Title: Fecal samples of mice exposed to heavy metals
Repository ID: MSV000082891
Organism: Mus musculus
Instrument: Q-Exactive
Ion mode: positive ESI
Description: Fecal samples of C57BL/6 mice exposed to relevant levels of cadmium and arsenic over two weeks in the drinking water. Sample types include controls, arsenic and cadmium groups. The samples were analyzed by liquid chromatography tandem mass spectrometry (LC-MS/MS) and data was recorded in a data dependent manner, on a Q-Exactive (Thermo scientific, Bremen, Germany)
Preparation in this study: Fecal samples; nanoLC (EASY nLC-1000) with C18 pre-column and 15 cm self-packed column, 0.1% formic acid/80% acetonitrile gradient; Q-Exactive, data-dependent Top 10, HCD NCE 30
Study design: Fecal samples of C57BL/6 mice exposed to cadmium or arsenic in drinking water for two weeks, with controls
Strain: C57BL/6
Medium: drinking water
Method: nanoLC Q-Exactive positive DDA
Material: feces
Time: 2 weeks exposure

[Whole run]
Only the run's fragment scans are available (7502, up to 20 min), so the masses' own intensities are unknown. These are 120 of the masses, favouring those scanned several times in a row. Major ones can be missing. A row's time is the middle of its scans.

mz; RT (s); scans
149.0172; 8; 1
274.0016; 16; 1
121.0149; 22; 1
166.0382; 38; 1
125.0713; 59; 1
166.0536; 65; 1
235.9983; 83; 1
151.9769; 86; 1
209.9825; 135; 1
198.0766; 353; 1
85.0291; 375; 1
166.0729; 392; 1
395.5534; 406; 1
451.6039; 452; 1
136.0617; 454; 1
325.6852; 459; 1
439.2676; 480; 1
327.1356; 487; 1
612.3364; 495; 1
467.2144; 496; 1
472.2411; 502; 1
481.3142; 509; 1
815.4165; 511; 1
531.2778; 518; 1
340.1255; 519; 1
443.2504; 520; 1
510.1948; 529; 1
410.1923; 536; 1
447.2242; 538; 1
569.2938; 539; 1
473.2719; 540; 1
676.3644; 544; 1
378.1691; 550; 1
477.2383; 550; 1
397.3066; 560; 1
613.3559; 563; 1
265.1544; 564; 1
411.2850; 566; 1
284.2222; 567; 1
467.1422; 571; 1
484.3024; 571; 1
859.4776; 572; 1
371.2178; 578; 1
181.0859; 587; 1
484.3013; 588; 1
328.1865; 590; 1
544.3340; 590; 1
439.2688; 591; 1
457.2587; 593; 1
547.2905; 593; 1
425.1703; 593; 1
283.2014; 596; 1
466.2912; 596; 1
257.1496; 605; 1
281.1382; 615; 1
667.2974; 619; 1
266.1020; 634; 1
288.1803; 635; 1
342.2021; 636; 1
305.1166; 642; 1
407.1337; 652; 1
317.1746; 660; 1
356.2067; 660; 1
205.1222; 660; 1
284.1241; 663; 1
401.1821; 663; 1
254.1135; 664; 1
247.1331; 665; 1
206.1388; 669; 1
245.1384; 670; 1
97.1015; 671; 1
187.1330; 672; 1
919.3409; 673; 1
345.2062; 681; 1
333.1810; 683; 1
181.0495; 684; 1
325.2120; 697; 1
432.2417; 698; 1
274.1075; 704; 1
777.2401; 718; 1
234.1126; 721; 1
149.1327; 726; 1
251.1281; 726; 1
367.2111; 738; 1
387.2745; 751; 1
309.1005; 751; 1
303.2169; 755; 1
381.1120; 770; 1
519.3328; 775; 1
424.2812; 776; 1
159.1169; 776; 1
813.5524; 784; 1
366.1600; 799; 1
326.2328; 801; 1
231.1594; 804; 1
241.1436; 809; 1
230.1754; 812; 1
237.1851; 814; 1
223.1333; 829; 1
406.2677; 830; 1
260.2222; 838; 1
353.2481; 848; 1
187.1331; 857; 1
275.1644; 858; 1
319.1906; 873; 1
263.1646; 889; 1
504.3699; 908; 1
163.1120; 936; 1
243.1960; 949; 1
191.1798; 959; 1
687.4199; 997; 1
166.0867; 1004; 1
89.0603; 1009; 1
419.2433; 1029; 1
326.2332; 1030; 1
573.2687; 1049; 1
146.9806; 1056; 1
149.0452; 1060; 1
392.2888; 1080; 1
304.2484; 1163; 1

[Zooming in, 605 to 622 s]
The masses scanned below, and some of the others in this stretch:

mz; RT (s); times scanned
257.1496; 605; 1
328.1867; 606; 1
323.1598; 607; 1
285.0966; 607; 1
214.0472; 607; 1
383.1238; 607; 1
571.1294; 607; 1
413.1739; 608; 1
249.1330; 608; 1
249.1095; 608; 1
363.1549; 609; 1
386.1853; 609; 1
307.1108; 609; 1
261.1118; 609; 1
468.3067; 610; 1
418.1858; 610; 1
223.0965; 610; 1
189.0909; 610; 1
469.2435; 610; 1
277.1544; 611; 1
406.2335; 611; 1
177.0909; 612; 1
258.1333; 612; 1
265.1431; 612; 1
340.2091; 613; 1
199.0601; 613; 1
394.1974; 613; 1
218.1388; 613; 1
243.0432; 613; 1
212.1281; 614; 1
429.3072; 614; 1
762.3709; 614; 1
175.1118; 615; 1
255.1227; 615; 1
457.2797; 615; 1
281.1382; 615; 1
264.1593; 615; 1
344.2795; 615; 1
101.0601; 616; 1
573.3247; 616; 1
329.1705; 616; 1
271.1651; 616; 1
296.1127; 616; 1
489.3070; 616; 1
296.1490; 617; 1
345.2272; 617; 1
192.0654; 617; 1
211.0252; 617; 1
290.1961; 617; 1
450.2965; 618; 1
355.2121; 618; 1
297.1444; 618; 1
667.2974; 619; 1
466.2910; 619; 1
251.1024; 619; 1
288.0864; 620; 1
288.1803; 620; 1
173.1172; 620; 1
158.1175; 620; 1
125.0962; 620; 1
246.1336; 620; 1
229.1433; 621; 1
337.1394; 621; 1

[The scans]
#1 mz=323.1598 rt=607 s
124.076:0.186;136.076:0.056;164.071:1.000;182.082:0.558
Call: Best ion formula, uncertain: C16H23N2O5+.
Annotated peaks: 124.076 C7H10NO+ (C9H13NO4 lost); 136.076 C8H10NO+ (C8H13NO4 lost); 164.071 C9H10NO2+ (C7H13NO3 lost); 182.082 C9H12NO3+ (C7H11NO2 lost)

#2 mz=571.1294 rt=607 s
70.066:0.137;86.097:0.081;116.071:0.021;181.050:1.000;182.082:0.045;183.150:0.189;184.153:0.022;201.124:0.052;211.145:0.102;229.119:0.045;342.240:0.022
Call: Small ions: 86.097 C5H12N+, 70.066 C4H8N+.

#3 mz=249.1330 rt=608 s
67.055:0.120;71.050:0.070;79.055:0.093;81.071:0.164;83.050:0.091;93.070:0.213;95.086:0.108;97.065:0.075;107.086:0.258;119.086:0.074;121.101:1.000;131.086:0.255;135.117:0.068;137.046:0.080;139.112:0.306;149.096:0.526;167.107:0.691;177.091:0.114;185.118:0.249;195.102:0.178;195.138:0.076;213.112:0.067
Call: Ion C11H21O6+, likely [M+H]+ of C11H20O6; structure open.
Structure candidates for C11H20O6 [M+H]+, most likely first: 2,3-dihydroxyundecanedioic acid, O=C(O)CCCCCCCC(O)C(O)C(=O)O 42%; none of these 58%
Annotated peaks: 67.055 C5H7+ (C6H14O6 lost); 71.050 C4H7O+ (C7H14O5 lost); 79.055 C6H7+; 81.071 C6H9+ (C5H12O6 lost); 83.050 C5H7O+ (C6H14O5 lost); 93.070 C7H9+; 95.086 C7H11+ (C4H10O6 lost); 97.065 C6H9O+ (C5H12O5 lost); 107.086 C8H11+; 119.086 C9H11+; 121.101 C9H13+; 131.086 C10H11+; 135.117 C10H15+; 137.046 C4H9O5+ (C7H12O lost); 139.112 C9H15O+ (C2H6O5 lost); 149.096 C10H13O+; 167.107 C10H15O2+; 177.091 C11H13O2+; 185.118 C10H17O3+ (CH2O2 + H2O lost); 195.102 C11H15O3+ (3 H2O lost); 213.112 C11H17O4+ (2 H2O lost)

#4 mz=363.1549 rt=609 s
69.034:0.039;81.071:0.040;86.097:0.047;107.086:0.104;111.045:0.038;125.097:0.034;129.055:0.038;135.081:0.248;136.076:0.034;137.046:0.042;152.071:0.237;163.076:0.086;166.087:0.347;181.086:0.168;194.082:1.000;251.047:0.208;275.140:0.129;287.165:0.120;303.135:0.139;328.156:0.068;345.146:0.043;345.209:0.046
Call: C18H23N2O6+ fits the precursor's mass; [M+H]+ of C18H22N2O6. Structure not assigned.
Annotated peaks: 81.071 C6H9+; 86.097 C5H12N+; 107.086 C8H11+; 135.081 C9H11O+; 152.071 C8H10NO2+; 163.076 C10H11O2+; 166.087 C9H12NO2+ (C9H11NO4 lost); 181.086 C10H13O3+ (C8H10N2O3 lost); 194.082 C10H12NO3+ (C8H11NO3 lost); 275.140 C15H19N2O3+ (C3H4O3 lost); 303.135 C16H19N2O4+ (C2H4O2 lost); 345.146 C18H21N2O5+ (H2O lost)

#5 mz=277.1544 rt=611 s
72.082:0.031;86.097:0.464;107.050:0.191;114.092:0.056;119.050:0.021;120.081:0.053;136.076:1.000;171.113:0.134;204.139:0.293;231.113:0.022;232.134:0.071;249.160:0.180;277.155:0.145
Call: C15H20N2O3, [M+H]+: Cyclo(Tyr-Leu) or an isomer (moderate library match). CC(C)CC1NC(=O)C(Cc2ccc(O)cc2)NC1=O.
Annotated peaks: 86.097 C5H12N+ (C10H9NO3 lost); 107.050 C7H7O+ (C8H14N2O2 lost); 114.092 C6H12NO+ (C9H9NO2 lost); 119.050 C8H7O+ (C7H14N2O2 lost); 136.076 C8H10NO+ (C7H11NO2 lost); 171.113 C8H15N2O2+ (C7H6O lost); 204.139 C13H18NO+ (C2H3NO2 lost); 232.134 C14H18NO2+ (CH3NO lost); 249.160 C14H21N2O2+ (CO lost); 277.155 precursor

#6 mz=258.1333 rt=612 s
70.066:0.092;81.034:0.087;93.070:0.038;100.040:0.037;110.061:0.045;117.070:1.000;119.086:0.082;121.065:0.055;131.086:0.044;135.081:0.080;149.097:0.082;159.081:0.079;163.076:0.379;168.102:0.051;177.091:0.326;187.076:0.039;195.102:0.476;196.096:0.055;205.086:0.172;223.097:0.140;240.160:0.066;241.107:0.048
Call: Composition C12H20NO5+; not identified further.
Annotated peaks: 81.034 C5H5O+ (C7H15NO4 lost); 117.070 C9H9+; 119.086 C9H11+ (C3H9NO5 lost); 121.065 C8H9O+ (C4H11NO4 lost); 131.086 C10H11+; 135.081 C9H11O+ (C3H9NO4 lost); 149.097 C10H13O+ (C2H7NO4 lost); 159.081 C11H11O+; 163.076 C10H11O2+; 168.102 C9H14NO2+ (C3H6O3 lost); 177.091 C11H13O2+; 195.102 C11H15O3+ (CH5NO2 lost); 205.086 C12H13O3+ (2 H2O + NH3 lost); 223.097 C12H15O4+ (H2O + NH3 lost); 241.107 C12H17O5+ (NH3 lost)

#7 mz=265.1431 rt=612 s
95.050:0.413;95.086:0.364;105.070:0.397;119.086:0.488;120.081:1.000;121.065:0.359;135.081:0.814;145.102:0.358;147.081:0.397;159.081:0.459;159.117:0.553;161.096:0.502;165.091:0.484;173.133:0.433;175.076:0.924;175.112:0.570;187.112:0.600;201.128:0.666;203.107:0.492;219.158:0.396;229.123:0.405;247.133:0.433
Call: Losses from the precursor: H2O to 247.133, 2 H2O to 229.123, CH2O2 + H2O to 201.128, C6H10O4 to 119.086. Small ions: 173.133 C13H17+, 159.117 C12H15+, 145.102 C11H13+, 120.081 C8H10N+, 119.086 C9H11+, 105.070 C8H9+, 95.086 C7H11+, 95.050 C6H7O+.

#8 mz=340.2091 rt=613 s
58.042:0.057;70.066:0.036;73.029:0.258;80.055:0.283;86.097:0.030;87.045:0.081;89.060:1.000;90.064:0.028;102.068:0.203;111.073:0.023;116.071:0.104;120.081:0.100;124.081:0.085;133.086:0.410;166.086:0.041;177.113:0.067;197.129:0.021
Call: Small ions: 120.081 C8H10N+, 116.071 C5H10NO2+, 89.060 C4H9O2+, 87.045 C4H7O2+, 73.029 C3H5O2+.

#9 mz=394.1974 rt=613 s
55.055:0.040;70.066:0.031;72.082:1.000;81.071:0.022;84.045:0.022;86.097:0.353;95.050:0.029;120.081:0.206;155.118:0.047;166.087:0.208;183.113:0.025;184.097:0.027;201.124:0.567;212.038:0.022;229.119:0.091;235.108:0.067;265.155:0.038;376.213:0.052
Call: Ion C19H28N3O6+, likely [M+H]+ of C19H27N3O6; structure open.
Structure candidates for C19H27N3O6 [M+H]+, most likely first: Glu-Val-Phe, CC(C)C(NC(=O)C(N)CCC(=O)O)C(=O)NC(Cc1ccccc1)C(=O)O 15%; Val-Glu-Phe, CC(C)C(N)C(=O)NC(CCC(=O)O)C(=O)NC(Cc1ccccc1)C(=O)O 7%; CC(C)C(NC(=O)CCC(N)C(=O)O)C(=O)NC(Cc1ccccc1)C(=O)O (in silico) 7%; none of these 71%
Annotated peaks: 72.082 C4H10N+; 86.097 C5H12N+; 120.081 C8H10N+; 155.118 C8H15N2O+; 166.087 C9H12NO2+; 201.124 C9H17N2O3+ (C10H11NO3 lost); 229.119 C10H17N2O4+ (C9H11NO2 lost); 235.108 C12H15N2O3+ (C7H13NO3 lost)

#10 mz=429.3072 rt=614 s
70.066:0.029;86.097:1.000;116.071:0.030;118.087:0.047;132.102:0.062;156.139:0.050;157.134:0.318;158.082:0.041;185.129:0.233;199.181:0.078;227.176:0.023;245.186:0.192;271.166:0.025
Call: Ion C21H41N4O5+, likely [M+H]+ of C21H40N4O5; structure open.
Annotated peaks: 86.097 C5H12N+; 118.087 C5H12NO2+; 132.102 C6H14NO2+; 156.139 C9H18NO+; 157.134 C8H17N2O+; 158.082 C7H12NO3+; 185.129 C9H17N2O2+; 199.181 C11H23N2O+; 245.186 C12H25N2O3+ (C9H16N2O2 lost)

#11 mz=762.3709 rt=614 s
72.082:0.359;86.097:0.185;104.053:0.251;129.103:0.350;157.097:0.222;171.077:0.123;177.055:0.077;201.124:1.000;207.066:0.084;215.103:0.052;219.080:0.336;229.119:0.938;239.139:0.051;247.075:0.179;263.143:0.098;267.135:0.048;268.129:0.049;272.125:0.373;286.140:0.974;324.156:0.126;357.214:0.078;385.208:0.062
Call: Composition C32H56N7O12S+; not identified further.
Annotated peaks: 72.082 C4H10N+; 86.097 C5H12N+; 104.053 C4H10NS+; 129.103 C6H13N2O+; 157.097 C7H13N2O2+; 171.077 C7H11N2O3+; 201.124 C9H17N2O3+; 207.066 C11H11O4+; 215.103 C9H15N2O4+; 219.080 C8H15N2O3S+; 229.119 C10H17N2O4+; 239.139 C12H19N2O3+; 267.135 C13H19N2O4+; 272.125 C11H18N3O5+; 286.140 C12H20N3O5+; 324.156 C15H22N3O5+

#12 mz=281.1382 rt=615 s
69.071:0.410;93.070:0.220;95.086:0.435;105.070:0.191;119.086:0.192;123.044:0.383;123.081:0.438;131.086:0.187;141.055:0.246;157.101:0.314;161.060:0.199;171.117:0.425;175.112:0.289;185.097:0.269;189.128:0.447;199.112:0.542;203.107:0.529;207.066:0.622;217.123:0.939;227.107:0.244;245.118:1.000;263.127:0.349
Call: Losses from the precursor: H2O to 263.127, 2 H2O to 245.118, 3 H2O to 227.107, CH2O2 + H2O to 217.123. Small ions: 171.117 C13H15+, 157.101 C12H13+, 131.086 C10H11+, 119.086 C9H11+, 105.070 C8H9+, 95.086 C7H11+, 93.070 C7H9+, 69.071 C5H9+.

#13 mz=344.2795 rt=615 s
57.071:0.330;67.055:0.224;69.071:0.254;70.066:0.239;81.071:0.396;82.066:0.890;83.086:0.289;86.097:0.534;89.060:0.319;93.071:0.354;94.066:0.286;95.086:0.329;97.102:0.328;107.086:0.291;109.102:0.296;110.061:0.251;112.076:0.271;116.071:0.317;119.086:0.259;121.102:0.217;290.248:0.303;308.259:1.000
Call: Best ion formula, uncertain: C19H38NO4+.
Annotated peaks: 57.071 C4H9+; 67.055 C5H7+; 69.071 C5H9+; 81.071 C6H9+; 83.086 C6H11+; 93.071 C7H9+; 95.086 C7H11+; 97.102 C7H13+; 107.086 C8H11+; 109.102 C8H13+; 119.086 C9H11+; 121.102 C9H13+; 290.248 C19H32NO+ (3 H2O lost); 308.259 C19H34NO2+ (2 H2O lost)

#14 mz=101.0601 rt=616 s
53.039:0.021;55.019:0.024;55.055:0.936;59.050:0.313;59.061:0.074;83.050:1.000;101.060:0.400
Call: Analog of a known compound (Cc1cc(O)c(C)o1); mass difference -12.0000, -C. So [M+H]+ of C5H8O2. The link is tentative.
Annotated peaks: 53.039 C4H5+ (CH4O2 lost); 55.019 C3H3O+ (C2H6O lost); 55.055 C4H7+ (CH2O2 lost); 59.050 C3H7O+ (C2H2O lost); 83.050 C5H7O+ (H2O lost); 101.060 precursor

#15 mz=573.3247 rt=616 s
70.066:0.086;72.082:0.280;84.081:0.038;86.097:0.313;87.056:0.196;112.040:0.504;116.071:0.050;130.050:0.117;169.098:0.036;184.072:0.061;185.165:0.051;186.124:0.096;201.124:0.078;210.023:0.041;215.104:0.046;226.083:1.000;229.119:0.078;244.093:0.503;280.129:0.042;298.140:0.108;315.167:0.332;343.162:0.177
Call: Ion C25H45N6O9+, likely [M+H]+ of C25H44N6O9; structure open.
Annotated peaks: 70.066 C4H8N+; 72.082 C4H10N+; 86.097 C5H12N+; 87.056 C3H7N2O+; 112.040 C5H6NO2+; 116.071 C5H10NO2+; 130.050 C5H8NO3+; 185.165 C10H21N2O+; 186.124 C8H16N3O2+; 201.124 C9H17N2O3+; 215.104 C9H15N2O4+; 226.083 C9H12N3O4+; 229.119 C10H17N2O4+; 244.093 C9H14N3O5+; 298.140 C13H20N3O5+; 343.162 C14H23N4O6+

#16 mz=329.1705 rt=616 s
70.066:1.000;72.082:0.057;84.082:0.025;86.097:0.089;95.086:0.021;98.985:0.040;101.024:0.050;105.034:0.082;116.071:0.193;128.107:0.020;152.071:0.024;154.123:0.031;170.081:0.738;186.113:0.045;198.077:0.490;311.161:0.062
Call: Ion C15H25N2O6+, likely [M+H]+ of C15H24N2O6; structure open. Class: Carboxylic acids and derivatives.
Annotated peaks: 70.066 C4H8N+; 72.082 C4H10N+; 86.097 C5H12N+; 101.024 C4H5O3+; 105.034 C7H5O+; 116.071 C5H10NO2+; 170.081 C8H12NO3+ (C7H13NO3 lost); 186.113 C9H16NO3+ (C6H9NO3 lost); 198.077 C9H12NO4+ (C6H13NO2 lost); 311.161 C15H23N2O5+ (H2O lost)

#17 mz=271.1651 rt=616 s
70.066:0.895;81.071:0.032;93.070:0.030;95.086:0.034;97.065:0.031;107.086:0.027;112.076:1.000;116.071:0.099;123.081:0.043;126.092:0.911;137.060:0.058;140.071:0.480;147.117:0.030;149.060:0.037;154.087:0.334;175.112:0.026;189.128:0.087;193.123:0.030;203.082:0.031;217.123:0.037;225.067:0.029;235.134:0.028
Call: Ion C13H23N2O4+, likely [M+H]+ of C13H22N2O4; structure open. Class: Carboxylic acids and derivatives.
Annotated peaks: 70.066 C4H8N+; 112.076 C6H10NO+ (C7H13NO3 lost); 116.071 C5H10NO2+ (C8H13NO2 lost); 123.081 C8H11O+ (C5H12N2O3 lost); 126.092 C7H12NO+ (C6H11NO3 lost); 137.060 C8H9O2+ (C5H14N2O2 lost); 140.071 C7H10NO2+ (C6H13NO2 lost); 154.087 C8H12NO2+ (C5H11NO2 lost)

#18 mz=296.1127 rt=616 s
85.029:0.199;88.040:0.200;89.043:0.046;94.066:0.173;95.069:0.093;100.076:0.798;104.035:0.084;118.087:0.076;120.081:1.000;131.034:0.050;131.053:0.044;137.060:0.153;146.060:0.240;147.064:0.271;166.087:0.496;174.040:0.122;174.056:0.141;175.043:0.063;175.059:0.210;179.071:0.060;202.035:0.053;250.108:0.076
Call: Ion C14H18NO6+, likely [M+H]+ of C14H17NO6; structure open. Class: Carboxylic acids and derivatives.
Annotated peaks: 85.029 C4H5O2+; 88.040 C3H6NO2+; 94.066 C6H8N+; 100.076 C5H10NO+ (C9H8O5 lost); 104.035 C3H6NO3+ (C11H12O3 lost); 118.087 C5H12NO2+ (C9H6O4 lost); 120.081 C8H10N+ (C6H8O6 lost); 131.034 C5H7O4+ (C9H11NO2 lost); 137.060 C8H9O2+ (C6H9NO4 lost); 146.060 C9H8NO+ (C5H10O5 lost); 166.087 C9H12NO2+ (C5H6O4 lost); 174.040 C6H8NO5+ (C8H10O lost); 174.056 C10H8NO2+ (C4H10O4 lost); 179.071 C10H11O3+ (C4H7NO3 lost); 202.035 C7H8NO6+ (C7H10 lost); 250.108 C13H16NO4+ (CH2O2 lost)

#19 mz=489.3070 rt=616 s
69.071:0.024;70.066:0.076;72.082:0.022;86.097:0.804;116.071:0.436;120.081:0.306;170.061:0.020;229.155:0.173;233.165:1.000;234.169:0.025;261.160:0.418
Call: Composition C26H41N4O5+; not identified further.
Annotated peaks: 70.066 C4H8N+; 86.097 C5H12N+; 116.071 C5H10NO2+; 120.081 C8H10N+; 229.155 C11H21N2O3+; 233.165 C14H21N2O+; 261.160 C15H21N2O2+

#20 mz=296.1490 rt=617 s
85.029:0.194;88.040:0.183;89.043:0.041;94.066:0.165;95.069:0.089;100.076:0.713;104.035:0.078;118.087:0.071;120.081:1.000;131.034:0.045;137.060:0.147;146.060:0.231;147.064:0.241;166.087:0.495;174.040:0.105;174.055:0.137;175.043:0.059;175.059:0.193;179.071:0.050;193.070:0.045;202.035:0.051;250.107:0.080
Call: Ion C15H22NO5+, likely [M+H]+ of C15H21NO5; structure open.
Annotated peaks: 85.029 C4H5O2+; 88.040 C3H6NO2+; 94.066 C6H8N+; 100.076 C5H10NO+ (C10H12O4 lost); 104.035 C3H6NO3+ (C12H16O2 lost); 118.087 C5H12NO2+ (C10H10O3 lost); 120.081 C8H10N+ (C7H12O5 lost); 131.034 C5H7O4+ (C10H15NO lost); 137.060 C8H9O2+ (C7H13NO3 lost); 146.060 C9H8NO+ (C6H14O4 lost); 166.087 C9H12NO2+ (C6H10O3 lost); 174.040 C6H8NO5+ (C9H14 lost); 179.071 C10H11O3+ (C5H11NO2 lost)

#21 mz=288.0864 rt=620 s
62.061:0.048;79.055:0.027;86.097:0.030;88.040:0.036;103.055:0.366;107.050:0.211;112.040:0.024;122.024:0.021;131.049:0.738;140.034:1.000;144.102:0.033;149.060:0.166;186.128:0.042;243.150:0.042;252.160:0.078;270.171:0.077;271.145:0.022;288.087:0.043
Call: Ion C15H14NO5+, likely [M+H]+ of C15H13NO5; structure open. A better scan would help confirm this.
Structure candidates for C15H13NO5 [M+H]+, most likely first: O=C(OC(Cc1ccccc1)C(=O)O)c1cccnc1O (in silico) 13%; O=C(O)c1ccc(=O)n(C(Cc2ccccc2)C(=O)O)c1 8%; none of these 79%
Annotated peaks: 103.055 C8H7+ (C7H7NO5 lost); 107.050 C7H7O+ (C8H7NO4 lost); 131.049 C9H7O+ (C6H7NO4 lost); 140.034 C6H6NO3+ (C9H8O2 lost); 149.060 C9H9O2+ (C6H5NO3 lost); 288.087 precursor

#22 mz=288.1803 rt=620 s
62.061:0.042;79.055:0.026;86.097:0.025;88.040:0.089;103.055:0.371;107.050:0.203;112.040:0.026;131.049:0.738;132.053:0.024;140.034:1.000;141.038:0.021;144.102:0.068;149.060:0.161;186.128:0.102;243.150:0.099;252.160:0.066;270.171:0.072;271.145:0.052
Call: Ion C14H26NO5+, likely [M+H]+ of C14H25NO5; structure open. A better scan would help confirm this.
Structure candidates for C14H25NO5 [M+H]+, most likely first: O=C(O)CCCCCCCC(=O)CCC(=O)NCCO 12%; none of these 88%
Annotated peaks: 62.061 C2H8NO+; 88.040 C3H6NO2+; 103.055 C8H7+; 107.050 C7H7O+; 131.049 C9H7O+; 140.034 C6H6NO3+; 144.102 C7H14NO2+ (C7H12O3 lost); 149.060 C9H9O2+; 186.128 C13H16N+; 252.160 C14H22NO3+ (2 H2O lost); 270.171 C14H24NO4+ (H2O lost)

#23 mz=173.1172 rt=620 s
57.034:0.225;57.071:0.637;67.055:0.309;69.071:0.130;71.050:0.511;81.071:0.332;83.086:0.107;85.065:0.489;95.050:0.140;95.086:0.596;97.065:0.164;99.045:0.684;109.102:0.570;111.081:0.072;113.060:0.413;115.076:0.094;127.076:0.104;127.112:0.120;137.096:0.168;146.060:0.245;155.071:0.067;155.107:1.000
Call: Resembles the [M+H-H2O]+ spectrum of 10-Hydroxydecanoic acid (O=C(O)CCCCCCCCCO, m/z 171.1380); the precursor differs by +O -CH2. That gives C9H17O3+. The link is tentative.
Annotated peaks: 57.034 C3H5O+ (C6H12O2 lost); 57.071 C4H9+ (C5H8O3 lost); 67.055 C5H7+ (C4H10O3 lost); 69.071 C5H9+ (C4H8O3 lost); 71.050 C4H7O+ (C5H10O2 lost); 81.071 C6H9+ (C3H8O3 lost); 83.086 C6H11+ (C3H6O3 lost); 85.065 C5H9O+ (C4H8O2 lost); 95.050 C6H7O+; 95.086 C7H11+ (C2H6O3 lost); 97.065 C6H9O+ (C3H8O2 lost); 99.045 C5H7O2+ (C4H10O lost); 109.102 C8H13+ (CH2O2 + H2O lost); 111.081 C7H11O+ (C2H6O2 lost); 113.060 C6H9O2+ (C3H8O lost); 115.076 C6H11O2+ (C3H6O lost); 137.096 C9H13O+ (2 H2O lost); 155.107 C9H15O2+ (H2O lost)

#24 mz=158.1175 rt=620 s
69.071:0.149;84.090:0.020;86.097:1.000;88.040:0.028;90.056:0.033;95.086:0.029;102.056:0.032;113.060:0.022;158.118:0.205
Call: Composition C8H16NO2+; not identified further.
Annotated peaks: 69.071 C5H9+ (C3H7NO2 lost); 86.097 C5H12N+ (C3H4O2 lost); 158.118 precursor

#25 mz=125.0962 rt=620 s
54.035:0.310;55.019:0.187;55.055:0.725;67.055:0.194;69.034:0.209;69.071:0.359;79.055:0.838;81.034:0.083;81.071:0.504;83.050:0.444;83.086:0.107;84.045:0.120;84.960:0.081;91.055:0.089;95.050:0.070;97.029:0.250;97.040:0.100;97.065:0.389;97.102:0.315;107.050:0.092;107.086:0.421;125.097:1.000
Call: Composition C8H13O+; not identified further.
Annotated peaks: 55.019 C3H3O+ (C5H10 lost); 55.055 C4H7+ (C4H6O lost); 67.055 C5H7+ (C3H6O lost); 69.034 C4H5O+ (C4H8 lost); 69.071 C5H9+ (C3H4O lost); 79.055 C6H7+ (C2H6O lost); 81.034 C5H5O+ (C3H8 lost); 81.071 C6H9+ (C2H4O lost); 83.050 C5H7O+ (C3H6 lost); 83.086 C6H11+ (C2H2O lost); 91.055 C7H7+; 95.050 C6H7O+ (C2H6 lost); 97.065 C6H9O+ (C2H4 lost); 97.102 C7H13+ (CO lost); 107.086 C8H11+ (H2O lost); 125.097 precursor

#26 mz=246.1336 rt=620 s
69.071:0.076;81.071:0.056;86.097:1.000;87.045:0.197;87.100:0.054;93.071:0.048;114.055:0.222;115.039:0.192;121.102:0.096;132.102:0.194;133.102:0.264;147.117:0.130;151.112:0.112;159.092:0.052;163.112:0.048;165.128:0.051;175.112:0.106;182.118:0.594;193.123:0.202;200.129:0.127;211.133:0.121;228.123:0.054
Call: Ion C11H20NO5+, likely [M+H]+ of C11H19NO5; structure open.
Annotated peaks: 69.071 C5H9+ (C6H11NO5 lost); 81.071 C6H9+ (C5H11NO5 lost); 86.097 C5H12N+ (C6H8O5 lost); 87.045 C4H7O2+ (C7H13NO3 lost); 93.071 C7H9+ (C4H11NO5 lost); 114.055 C5H8NO2+ (C6H12O3 lost); 115.039 C5H7O3+ (C6H13NO2 lost); 121.102 C9H13+ (C2H7NO5 lost); 132.102 C6H14NO2+ (C5H6O3 lost); 133.102 C10H13+; 151.112 C10H15O+ (CH5NO4 lost); 182.118 C10H16NO2+ (CH2O2 + H2O lost); 200.129 C10H18NO3+ (CH2O2 lost); 228.123 C11H18NO4+ (H2O lost)

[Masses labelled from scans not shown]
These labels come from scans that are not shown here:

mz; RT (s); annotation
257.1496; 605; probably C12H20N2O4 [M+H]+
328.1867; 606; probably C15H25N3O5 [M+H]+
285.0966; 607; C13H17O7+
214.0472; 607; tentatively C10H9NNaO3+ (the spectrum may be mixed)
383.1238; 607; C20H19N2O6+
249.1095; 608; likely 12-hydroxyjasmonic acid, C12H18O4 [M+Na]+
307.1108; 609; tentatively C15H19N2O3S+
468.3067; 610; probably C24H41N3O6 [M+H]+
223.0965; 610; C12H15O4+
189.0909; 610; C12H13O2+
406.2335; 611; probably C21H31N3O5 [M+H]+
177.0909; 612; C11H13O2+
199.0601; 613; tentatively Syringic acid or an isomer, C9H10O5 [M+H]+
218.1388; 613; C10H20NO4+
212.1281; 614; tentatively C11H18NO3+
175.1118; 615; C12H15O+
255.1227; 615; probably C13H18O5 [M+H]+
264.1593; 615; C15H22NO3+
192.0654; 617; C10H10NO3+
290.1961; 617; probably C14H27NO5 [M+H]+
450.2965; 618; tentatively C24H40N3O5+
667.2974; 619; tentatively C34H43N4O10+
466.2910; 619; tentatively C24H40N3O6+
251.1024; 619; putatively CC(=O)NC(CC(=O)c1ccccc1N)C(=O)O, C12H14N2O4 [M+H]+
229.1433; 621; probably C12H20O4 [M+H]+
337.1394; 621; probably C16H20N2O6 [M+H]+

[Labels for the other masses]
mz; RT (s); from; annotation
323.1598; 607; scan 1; tentatively C16H23N2O5+
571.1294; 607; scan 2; unassigned
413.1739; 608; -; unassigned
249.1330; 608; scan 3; probably C11H20O6 [M+H]+
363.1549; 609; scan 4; probably C18H22N2O6 [M+H]+
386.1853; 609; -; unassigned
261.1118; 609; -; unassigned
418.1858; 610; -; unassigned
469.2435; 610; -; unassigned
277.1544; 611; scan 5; tentatively Cyclo(Tyr-Leu) or an isomer, C15H20N2O3 [M+H]+
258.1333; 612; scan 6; C12H20NO5+
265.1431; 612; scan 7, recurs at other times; unassigned (perhaps background, or a peak's tail)
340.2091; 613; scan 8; unassigned
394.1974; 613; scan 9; probably C19H27N3O6 [M+H]+
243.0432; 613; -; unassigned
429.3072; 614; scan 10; probably C21H40N4O5 [M+H]+
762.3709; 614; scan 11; C32H56N7O12S+
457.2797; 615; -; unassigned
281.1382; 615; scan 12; unassigned
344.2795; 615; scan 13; tentatively C19H38NO4+
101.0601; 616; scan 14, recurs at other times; probably C5H8O2 [M+H]+ (perhaps background, or a peak's tail)
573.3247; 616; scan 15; probably C25H44N6O9 [M+H]+
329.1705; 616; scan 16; probably C15H24N2O6 [M+H]+
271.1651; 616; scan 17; probably C13H22N2O4 [M+H]+
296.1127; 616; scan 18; probably C14H17NO6 [M+H]+
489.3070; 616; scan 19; C26H41N4O5+
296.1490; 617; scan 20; probably C15H21NO5 [M+H]+
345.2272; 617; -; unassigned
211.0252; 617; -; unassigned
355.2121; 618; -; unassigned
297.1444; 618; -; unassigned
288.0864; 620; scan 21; probably C15H13NO5 [M+H]+
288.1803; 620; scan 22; probably C14H25NO5 [M+H]+
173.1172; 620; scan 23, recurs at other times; C9H17O3+ (perhaps background, or a peak's tail)
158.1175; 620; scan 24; C8H16NO2+
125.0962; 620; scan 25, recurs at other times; C8H13O+ (perhaps background, or a peak's tail)
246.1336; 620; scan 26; probably C11H19NO5 [M+H]+